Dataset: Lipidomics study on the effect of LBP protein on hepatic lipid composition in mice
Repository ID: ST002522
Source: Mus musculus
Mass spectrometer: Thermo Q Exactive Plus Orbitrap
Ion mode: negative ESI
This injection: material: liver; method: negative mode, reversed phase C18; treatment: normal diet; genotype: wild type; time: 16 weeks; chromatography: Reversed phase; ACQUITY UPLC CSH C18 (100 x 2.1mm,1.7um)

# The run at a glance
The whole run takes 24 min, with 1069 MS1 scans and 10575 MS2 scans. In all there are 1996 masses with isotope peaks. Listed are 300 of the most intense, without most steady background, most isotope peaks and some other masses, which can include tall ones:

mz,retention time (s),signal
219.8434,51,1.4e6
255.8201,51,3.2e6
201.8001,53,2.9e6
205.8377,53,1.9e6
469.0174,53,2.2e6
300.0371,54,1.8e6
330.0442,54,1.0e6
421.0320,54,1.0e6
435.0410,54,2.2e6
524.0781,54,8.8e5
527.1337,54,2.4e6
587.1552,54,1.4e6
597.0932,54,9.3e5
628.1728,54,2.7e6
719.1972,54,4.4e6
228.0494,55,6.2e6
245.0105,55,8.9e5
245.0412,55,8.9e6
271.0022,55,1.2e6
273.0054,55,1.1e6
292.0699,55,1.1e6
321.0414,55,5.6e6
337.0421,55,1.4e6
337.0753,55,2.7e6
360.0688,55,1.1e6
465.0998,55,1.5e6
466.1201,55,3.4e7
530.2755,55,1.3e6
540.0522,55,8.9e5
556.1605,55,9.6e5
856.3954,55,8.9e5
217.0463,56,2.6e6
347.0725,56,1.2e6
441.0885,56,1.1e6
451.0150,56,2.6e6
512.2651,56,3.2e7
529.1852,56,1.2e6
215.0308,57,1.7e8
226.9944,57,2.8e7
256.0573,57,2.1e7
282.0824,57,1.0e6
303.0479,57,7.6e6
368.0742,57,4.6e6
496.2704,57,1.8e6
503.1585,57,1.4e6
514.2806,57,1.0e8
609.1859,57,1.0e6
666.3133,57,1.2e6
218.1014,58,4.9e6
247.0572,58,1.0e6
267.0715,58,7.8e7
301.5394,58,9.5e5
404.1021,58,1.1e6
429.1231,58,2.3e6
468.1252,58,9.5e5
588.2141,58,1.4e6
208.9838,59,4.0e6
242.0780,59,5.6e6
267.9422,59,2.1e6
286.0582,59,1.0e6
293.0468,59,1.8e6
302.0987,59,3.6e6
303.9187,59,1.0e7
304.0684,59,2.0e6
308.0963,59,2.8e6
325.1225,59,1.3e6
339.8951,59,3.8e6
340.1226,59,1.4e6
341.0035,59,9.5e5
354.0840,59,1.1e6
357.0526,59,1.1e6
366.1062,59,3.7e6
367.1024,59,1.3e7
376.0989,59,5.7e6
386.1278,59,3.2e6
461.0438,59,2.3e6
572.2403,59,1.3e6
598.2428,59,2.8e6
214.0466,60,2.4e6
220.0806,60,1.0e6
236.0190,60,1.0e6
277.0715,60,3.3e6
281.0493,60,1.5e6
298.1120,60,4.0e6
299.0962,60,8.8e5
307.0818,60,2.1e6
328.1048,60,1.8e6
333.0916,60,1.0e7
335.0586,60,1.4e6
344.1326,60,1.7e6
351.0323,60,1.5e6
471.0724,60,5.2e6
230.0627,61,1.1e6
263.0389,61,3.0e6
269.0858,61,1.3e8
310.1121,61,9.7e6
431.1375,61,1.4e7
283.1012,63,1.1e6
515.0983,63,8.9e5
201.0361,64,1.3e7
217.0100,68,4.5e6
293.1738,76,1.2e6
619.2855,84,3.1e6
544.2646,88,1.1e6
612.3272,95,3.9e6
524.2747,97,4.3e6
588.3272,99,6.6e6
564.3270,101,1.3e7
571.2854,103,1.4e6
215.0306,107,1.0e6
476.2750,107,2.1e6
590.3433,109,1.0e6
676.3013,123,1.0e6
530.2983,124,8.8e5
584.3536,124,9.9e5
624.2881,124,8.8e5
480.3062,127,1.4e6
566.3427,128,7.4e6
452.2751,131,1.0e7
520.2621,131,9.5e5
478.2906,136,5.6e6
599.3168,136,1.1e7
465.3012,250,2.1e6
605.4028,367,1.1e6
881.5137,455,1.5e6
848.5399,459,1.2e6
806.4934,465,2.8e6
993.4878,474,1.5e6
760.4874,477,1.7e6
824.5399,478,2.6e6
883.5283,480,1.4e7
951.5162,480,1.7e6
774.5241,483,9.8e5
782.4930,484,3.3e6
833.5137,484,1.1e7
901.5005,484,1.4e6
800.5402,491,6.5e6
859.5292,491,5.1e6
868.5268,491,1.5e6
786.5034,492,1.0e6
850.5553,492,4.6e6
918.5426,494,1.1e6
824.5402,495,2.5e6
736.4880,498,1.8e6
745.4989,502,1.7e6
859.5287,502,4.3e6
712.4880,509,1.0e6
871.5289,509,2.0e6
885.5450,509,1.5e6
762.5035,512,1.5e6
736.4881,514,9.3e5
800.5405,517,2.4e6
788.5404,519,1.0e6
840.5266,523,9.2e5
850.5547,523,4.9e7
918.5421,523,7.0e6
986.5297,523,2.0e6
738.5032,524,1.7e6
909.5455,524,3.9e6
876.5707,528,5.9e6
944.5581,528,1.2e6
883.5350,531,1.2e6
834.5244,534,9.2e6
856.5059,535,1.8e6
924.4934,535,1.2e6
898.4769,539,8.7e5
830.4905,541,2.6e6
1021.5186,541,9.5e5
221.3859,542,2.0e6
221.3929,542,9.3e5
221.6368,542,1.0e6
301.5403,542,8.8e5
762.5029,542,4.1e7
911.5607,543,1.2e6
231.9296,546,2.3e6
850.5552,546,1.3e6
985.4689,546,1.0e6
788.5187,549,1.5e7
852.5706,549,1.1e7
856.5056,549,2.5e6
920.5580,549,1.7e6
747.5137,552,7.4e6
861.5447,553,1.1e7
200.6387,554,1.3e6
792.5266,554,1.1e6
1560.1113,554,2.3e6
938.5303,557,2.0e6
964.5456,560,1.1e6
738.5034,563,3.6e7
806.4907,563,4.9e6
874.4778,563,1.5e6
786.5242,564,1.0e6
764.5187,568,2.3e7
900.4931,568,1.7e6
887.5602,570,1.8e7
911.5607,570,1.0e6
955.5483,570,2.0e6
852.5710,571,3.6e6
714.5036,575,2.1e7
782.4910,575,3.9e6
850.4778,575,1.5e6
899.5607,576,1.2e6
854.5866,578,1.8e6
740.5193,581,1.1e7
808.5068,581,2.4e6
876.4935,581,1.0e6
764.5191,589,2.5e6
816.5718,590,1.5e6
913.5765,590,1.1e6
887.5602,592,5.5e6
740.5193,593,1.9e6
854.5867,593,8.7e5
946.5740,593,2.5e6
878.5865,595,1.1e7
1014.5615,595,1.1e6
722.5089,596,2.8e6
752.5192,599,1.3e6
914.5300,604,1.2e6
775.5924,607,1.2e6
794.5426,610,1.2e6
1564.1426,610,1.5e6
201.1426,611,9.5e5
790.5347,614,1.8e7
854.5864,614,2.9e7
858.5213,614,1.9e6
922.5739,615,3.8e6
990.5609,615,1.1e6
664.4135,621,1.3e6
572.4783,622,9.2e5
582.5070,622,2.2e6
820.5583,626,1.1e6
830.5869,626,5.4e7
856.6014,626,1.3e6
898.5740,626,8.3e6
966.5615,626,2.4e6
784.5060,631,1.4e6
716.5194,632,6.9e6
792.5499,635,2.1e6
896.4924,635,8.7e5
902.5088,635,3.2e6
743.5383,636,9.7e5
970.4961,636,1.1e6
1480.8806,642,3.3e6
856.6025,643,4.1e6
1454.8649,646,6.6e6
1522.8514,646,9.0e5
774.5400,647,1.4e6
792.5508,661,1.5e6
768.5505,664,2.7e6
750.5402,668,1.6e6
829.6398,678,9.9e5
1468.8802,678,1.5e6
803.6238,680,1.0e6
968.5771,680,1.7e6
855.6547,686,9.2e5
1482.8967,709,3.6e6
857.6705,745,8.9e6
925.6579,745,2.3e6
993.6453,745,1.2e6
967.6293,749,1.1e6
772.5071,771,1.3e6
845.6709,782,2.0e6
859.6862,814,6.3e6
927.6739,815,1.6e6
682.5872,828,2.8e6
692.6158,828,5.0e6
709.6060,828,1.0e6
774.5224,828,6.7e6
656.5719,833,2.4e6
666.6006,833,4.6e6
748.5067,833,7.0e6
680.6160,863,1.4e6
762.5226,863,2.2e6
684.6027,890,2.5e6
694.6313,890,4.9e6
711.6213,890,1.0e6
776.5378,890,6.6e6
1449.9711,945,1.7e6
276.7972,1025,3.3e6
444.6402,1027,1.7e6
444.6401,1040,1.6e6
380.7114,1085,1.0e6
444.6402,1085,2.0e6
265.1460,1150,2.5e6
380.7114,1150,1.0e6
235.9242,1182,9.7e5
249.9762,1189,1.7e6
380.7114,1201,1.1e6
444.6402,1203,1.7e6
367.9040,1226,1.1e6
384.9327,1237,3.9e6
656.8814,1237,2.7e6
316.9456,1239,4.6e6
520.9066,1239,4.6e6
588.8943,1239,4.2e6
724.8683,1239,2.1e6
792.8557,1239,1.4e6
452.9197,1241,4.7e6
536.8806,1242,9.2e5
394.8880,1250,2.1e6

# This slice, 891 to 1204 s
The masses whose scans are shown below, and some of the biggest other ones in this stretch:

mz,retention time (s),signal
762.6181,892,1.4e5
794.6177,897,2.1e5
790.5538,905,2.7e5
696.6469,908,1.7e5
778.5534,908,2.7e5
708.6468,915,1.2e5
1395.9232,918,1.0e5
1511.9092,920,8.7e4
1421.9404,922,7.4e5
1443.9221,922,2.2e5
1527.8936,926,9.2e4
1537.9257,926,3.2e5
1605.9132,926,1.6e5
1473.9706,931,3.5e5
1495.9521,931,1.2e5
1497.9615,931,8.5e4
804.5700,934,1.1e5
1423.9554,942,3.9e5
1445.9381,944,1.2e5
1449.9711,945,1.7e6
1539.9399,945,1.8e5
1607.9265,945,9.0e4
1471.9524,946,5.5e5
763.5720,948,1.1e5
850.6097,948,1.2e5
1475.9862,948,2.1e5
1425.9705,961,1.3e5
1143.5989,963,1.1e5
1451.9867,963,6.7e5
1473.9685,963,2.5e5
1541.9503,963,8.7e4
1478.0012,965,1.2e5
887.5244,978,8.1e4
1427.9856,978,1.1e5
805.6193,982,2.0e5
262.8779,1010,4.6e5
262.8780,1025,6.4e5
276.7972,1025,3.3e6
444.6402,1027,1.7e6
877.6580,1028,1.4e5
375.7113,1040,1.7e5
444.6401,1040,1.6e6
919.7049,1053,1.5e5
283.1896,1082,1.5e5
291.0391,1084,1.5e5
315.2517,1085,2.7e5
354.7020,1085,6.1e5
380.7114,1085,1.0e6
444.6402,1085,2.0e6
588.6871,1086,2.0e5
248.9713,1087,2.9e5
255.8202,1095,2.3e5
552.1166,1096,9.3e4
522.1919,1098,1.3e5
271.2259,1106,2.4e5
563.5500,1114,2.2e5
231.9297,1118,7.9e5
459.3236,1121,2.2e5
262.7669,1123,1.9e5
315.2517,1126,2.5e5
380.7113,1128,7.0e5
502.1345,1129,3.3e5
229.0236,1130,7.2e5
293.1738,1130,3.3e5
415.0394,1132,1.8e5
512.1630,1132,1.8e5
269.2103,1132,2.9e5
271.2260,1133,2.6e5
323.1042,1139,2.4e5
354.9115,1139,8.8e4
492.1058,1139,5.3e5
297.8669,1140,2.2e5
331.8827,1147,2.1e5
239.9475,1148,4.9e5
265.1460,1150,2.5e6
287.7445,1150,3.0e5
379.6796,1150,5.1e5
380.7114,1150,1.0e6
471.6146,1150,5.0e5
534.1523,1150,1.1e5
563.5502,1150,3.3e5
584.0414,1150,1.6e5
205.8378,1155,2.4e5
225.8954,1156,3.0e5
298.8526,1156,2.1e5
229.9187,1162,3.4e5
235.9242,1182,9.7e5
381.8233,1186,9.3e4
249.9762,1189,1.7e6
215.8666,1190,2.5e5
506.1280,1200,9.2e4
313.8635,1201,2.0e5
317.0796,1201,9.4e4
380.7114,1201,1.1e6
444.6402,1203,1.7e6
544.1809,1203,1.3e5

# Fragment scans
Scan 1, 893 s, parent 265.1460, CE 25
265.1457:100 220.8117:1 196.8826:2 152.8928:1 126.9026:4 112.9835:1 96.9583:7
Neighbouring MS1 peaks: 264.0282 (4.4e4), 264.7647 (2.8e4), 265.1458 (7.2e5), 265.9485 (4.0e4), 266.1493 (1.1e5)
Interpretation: Reads as inorganic or metal-containing ion.

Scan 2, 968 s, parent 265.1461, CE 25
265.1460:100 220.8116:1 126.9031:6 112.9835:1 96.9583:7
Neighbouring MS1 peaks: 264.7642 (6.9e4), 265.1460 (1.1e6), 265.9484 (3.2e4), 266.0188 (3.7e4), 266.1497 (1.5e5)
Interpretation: Reads as inorganic or metal-containing ion.

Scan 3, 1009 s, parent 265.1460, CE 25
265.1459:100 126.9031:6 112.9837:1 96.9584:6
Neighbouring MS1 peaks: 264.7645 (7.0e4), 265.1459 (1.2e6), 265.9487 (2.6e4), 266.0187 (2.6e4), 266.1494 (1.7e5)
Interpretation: Reads as inorganic or metal-containing ion.

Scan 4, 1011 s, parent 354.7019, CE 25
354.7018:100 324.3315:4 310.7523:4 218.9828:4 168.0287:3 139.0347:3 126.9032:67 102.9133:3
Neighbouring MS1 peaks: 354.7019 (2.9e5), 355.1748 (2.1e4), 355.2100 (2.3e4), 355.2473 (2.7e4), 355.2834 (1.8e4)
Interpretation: Reads as inorganic or metal-containing ion. This scan alone may not settle the call.

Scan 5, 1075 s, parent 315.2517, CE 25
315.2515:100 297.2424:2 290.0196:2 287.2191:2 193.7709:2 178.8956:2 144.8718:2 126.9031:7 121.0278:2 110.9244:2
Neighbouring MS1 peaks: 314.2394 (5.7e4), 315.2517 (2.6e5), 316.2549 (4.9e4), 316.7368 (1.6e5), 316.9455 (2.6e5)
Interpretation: Composition C18H35O4-; not identified further. This scan alone may not settle the call.

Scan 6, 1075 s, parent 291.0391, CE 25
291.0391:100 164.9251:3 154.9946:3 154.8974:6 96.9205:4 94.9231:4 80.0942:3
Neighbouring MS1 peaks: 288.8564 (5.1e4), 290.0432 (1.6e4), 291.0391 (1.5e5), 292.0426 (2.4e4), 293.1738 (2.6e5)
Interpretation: Reads as inorganic or metal-containing ion.

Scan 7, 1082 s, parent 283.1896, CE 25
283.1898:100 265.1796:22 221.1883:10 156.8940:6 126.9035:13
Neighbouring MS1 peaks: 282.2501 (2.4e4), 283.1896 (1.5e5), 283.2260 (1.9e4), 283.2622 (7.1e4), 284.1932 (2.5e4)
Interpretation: Tentatively the lipid FA 16:2;O2 (C16H28O4, [M-H]-).

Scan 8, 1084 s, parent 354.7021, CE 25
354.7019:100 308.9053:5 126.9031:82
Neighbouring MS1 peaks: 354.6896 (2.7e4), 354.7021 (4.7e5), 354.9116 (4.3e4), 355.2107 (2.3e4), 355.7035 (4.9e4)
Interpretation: Reads as inorganic or metal-containing ion.

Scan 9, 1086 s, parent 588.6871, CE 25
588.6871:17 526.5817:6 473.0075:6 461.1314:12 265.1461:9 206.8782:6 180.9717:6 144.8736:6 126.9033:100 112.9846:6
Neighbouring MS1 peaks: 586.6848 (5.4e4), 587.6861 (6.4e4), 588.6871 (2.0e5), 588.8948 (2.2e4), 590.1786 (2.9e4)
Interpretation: Reads as inorganic or metal-containing ion.

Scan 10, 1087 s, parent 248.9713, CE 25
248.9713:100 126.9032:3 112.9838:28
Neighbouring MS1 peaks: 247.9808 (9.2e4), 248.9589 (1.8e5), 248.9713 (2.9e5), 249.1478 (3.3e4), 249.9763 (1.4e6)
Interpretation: Reads as inorganic or metal-containing ion.

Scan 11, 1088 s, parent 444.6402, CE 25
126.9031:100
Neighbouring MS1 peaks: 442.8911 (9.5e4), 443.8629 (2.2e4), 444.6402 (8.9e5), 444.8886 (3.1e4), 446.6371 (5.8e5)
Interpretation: Reads as inorganic or metal-containing ion.

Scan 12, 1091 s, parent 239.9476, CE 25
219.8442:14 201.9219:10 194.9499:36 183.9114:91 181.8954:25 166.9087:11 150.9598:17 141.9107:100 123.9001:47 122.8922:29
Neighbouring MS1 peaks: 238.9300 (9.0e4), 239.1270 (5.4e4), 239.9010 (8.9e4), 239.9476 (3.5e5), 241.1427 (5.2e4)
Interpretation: Reads as inorganic or metal-containing ion.

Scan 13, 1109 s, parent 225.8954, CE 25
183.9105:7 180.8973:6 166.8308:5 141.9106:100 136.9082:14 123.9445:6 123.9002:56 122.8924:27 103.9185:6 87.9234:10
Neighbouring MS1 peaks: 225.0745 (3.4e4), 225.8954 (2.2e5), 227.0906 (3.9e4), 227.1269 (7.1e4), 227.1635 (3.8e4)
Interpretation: Reads as inorganic or metal-containing ion.

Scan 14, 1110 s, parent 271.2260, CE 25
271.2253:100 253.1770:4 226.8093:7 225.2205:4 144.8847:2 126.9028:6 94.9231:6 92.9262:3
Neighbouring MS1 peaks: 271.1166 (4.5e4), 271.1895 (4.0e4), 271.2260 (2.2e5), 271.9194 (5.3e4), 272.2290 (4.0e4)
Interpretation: Ion formula probably C16H31O3-. This scan alone may not settle the call.

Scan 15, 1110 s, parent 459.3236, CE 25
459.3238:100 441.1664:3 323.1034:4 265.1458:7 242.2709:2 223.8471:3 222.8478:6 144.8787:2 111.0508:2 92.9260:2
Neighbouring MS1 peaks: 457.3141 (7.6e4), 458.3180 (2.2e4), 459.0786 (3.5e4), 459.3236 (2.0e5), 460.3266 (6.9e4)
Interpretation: Ion formula probably C32H43O2-. This ion alone may not settle the call.

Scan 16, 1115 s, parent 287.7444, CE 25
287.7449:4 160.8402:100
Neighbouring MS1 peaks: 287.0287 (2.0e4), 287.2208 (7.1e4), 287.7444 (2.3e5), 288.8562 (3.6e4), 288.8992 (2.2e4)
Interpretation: Reads as inorganic or metal-containing ion.

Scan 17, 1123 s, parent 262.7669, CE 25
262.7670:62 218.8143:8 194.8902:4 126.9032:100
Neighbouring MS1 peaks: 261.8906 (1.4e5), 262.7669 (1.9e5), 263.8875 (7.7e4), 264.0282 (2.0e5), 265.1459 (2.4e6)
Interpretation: Reads as inorganic or metal-containing ion.

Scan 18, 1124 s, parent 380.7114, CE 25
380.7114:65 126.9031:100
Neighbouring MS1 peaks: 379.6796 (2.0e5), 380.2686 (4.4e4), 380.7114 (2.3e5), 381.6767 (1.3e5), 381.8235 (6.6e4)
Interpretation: Reads as inorganic or metal-containing ion.

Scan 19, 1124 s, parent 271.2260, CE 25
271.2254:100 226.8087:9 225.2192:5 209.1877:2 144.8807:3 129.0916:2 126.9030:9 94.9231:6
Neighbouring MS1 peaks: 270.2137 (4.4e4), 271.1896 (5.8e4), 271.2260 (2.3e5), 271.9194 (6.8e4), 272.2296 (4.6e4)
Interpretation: Composition C16H31O3-; not identified further. This scan alone may not settle the call.

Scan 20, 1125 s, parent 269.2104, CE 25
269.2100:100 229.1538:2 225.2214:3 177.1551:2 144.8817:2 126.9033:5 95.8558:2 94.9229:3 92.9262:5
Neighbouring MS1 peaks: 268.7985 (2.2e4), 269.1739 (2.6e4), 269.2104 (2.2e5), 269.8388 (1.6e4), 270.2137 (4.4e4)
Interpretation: Ion formula probably C16H29O3-.

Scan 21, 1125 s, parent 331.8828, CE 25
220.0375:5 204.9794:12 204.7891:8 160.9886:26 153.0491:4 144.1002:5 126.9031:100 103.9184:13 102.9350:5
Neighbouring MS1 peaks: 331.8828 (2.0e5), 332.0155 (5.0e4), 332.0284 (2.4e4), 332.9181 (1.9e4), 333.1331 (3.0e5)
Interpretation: Reads as inorganic or metal-containing ion.

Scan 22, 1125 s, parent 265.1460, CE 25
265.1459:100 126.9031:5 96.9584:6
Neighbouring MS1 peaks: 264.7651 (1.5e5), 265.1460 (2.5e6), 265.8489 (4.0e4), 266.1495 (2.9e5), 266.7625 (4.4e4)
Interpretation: Reads as inorganic or metal-containing ion.

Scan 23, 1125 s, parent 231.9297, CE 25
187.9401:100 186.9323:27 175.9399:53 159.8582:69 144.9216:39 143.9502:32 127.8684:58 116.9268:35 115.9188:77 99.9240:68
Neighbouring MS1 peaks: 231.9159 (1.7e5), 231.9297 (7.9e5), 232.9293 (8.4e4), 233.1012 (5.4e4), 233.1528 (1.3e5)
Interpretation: Reads as inorganic or metal-containing ion.

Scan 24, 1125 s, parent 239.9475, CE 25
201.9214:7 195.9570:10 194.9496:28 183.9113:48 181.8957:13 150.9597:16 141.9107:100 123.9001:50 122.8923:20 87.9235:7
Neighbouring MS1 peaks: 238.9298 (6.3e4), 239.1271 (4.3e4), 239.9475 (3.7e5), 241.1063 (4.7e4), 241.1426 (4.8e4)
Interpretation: Reads as inorganic or metal-containing ion.

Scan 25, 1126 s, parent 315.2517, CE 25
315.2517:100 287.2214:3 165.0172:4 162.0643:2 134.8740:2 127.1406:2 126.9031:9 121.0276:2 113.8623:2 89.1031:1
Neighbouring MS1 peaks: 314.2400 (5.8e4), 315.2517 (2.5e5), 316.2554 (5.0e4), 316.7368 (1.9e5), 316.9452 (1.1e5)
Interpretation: Ion formula probably C18H35O4-.

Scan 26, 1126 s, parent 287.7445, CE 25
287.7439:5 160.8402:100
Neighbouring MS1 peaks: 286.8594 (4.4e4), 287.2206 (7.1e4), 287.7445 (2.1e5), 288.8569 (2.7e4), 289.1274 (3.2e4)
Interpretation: Reads as inorganic or metal-containing ion.

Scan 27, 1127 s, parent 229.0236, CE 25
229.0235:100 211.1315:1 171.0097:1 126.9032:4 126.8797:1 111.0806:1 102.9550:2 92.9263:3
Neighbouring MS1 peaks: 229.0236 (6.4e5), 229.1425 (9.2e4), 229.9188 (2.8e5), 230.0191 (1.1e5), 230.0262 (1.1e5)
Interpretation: Reads as inorganic or metal-containing ion.

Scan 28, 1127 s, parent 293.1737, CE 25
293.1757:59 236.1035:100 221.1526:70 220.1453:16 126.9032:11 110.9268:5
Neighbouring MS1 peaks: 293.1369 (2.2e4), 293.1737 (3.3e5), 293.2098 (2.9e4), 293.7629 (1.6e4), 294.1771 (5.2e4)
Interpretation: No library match. Ranked ion formulas (unconfirmed): C17H25O4-, score 0.88.

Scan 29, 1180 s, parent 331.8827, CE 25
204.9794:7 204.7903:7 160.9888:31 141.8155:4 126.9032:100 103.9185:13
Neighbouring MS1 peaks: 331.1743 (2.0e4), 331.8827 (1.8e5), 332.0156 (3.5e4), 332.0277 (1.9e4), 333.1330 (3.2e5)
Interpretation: Reads as inorganic or metal-containing ion.

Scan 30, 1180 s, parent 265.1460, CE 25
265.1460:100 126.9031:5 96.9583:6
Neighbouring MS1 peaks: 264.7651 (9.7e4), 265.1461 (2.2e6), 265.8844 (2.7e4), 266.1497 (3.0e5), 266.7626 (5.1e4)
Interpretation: Reads as inorganic or metal-containing ion.

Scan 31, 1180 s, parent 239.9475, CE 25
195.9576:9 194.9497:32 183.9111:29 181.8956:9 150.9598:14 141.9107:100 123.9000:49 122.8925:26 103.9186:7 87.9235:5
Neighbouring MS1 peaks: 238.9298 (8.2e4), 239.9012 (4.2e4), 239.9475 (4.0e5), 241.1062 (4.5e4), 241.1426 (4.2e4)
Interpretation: Reads as inorganic or metal-containing ion.

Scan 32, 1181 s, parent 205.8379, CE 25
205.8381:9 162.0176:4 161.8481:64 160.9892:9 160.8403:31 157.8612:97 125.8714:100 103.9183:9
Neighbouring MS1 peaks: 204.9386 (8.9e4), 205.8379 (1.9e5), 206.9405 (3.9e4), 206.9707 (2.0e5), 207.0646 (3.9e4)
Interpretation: Reads as inorganic or metal-containing ion.

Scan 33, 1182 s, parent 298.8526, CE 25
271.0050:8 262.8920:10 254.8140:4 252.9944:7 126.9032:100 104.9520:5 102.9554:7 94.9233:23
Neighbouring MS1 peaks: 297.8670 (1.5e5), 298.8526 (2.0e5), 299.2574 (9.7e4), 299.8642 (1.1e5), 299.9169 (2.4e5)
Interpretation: Reads as inorganic or metal-containing ion. The spectrum may be mixed.

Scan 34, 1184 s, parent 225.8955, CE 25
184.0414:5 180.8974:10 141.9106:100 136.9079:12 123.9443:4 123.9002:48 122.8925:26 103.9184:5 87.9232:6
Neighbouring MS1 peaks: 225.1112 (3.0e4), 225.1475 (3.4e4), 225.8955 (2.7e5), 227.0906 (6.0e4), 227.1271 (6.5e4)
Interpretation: Reads as inorganic or metal-containing ion.

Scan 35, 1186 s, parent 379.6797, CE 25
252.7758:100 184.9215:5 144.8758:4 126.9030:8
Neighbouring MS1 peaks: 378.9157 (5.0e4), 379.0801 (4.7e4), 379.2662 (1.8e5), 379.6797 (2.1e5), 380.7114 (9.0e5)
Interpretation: Reads as inorganic or metal-containing ion.

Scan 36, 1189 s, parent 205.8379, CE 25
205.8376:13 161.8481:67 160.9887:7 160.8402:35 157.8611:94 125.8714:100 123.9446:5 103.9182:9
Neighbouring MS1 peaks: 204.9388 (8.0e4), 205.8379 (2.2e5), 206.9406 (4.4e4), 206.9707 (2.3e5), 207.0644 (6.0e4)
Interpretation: Reads as inorganic or metal-containing ion.

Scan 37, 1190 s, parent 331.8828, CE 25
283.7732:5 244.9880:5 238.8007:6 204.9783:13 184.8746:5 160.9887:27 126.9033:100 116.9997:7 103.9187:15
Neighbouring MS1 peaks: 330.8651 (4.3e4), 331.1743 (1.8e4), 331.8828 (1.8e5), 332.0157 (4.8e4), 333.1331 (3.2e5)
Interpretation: Reads as inorganic or metal-containing ion.

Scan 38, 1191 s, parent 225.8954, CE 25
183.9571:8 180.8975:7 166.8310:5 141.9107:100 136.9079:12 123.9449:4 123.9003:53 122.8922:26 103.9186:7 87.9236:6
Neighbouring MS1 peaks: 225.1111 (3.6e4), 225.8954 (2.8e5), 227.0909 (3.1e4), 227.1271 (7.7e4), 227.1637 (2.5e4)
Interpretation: Reads as inorganic or metal-containing ion.

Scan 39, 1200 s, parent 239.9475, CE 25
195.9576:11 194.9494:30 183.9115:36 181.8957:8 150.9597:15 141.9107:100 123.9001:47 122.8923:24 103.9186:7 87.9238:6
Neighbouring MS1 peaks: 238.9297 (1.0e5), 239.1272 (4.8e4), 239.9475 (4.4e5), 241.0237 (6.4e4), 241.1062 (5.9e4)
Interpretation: Reads as inorganic or metal-containing ion.

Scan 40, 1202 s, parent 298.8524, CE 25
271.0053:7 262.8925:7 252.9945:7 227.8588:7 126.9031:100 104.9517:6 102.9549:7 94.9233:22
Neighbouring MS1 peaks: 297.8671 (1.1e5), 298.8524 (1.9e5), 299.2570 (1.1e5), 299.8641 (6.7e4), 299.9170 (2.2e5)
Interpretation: Reads as inorganic or metal-containing ion. The spectrum may be mixed.

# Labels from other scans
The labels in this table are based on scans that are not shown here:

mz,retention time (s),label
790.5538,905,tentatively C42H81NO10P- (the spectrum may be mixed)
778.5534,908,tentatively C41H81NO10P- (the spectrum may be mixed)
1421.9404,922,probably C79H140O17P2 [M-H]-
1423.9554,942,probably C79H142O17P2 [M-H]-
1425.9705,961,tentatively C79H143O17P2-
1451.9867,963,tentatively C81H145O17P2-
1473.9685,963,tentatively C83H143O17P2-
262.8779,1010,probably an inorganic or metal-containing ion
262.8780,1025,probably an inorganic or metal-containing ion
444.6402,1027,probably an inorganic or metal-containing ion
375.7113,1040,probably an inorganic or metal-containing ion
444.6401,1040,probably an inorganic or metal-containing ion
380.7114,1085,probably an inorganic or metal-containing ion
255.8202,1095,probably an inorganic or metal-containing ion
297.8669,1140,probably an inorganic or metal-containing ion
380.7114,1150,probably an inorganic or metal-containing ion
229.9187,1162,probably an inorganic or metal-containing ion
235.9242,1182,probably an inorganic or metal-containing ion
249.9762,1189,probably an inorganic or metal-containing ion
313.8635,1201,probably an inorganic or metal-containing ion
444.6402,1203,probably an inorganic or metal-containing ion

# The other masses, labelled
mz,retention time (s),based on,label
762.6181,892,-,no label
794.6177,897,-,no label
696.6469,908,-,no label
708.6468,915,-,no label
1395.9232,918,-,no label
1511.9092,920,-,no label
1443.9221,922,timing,probably [M+Na-2H]- of the molecule that gives 1421.9404 (C79H140O17P2)
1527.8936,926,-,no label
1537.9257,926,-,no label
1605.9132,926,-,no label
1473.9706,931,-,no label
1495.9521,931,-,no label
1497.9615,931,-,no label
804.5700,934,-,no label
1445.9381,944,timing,probably [M+Na-2H]- of the molecule that gives 1423.9554 (C79H142O17P2)
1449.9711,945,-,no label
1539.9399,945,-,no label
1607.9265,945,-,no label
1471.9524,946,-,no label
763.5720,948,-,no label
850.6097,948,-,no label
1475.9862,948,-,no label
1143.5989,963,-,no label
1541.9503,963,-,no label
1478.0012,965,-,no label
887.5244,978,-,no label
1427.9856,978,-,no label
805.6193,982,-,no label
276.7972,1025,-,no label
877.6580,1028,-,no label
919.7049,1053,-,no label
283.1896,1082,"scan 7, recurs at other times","tentatively FA 16:2;O2, C16H28O4 [M-H]- (perhaps background, or a peak's tail)"
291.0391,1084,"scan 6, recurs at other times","probably an inorganic or metal-containing ion (perhaps background, or a peak's tail)"
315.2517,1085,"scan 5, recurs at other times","probably C18H35O4- (perhaps background, or a peak's tail)"
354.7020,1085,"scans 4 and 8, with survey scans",probably an isotope peak of 352.7050
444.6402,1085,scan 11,probably an inorganic or metal-containing ion
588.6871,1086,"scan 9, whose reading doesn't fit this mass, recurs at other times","no label (perhaps background, or a peak's tail)"
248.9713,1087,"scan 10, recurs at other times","probably an inorganic or metal-containing ion (perhaps background, or a peak's tail)"
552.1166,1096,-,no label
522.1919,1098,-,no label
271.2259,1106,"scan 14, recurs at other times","tentatively C16H31O3- (perhaps background, or a peak's tail)"
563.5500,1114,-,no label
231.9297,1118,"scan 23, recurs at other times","probably an inorganic or metal-containing ion (perhaps background, or a peak's tail)"
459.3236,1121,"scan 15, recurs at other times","tentatively C32H43O2- (perhaps background, or a peak's tail)"
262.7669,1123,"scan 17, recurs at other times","probably an inorganic or metal-containing ion (perhaps background, or a peak's tail)"
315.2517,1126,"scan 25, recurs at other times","tentatively C18H35O4- (perhaps background, or a peak's tail)"
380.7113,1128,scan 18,probably an inorganic or metal-containing ion
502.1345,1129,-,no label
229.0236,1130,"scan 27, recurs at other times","probably an inorganic or metal-containing ion (perhaps background, or a peak's tail)"
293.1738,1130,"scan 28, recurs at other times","no label (perhaps background, or a peak's tail)"
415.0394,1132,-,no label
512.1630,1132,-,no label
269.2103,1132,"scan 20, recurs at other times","tentatively C16H29O3- (perhaps background, or a peak's tail)"
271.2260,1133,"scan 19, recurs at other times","probably C16H31O3- (perhaps background, or a peak's tail)"
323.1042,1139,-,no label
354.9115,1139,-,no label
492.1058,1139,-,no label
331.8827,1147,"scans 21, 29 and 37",probably an inorganic or metal-containing ion
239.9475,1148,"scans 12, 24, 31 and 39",probably an inorganic or metal-containing ion
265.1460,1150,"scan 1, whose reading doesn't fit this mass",no label
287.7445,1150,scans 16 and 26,probably an inorganic or metal-containing ion
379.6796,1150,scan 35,probably an inorganic or metal-containing ion
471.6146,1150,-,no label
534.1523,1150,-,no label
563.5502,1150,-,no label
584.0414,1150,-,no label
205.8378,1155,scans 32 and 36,probably an inorganic or metal-containing ion
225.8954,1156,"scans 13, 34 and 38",probably an inorganic or metal-containing ion
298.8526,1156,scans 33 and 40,probably an inorganic or metal-containing ion
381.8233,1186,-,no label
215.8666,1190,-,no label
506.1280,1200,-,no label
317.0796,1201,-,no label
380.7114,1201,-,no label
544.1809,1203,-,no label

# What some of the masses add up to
- At 922 s, 2 masses probably come from one molecule, C79H140O17P2: 1421.9404 [M-H]- and 1443.9221 [M+Na-2H]-.
- At 942 s, 2 masses probably come from one molecule, C79H142O17P2: 1423.9554 [M-H]- and 1445.9381 [M+Na-2H]-.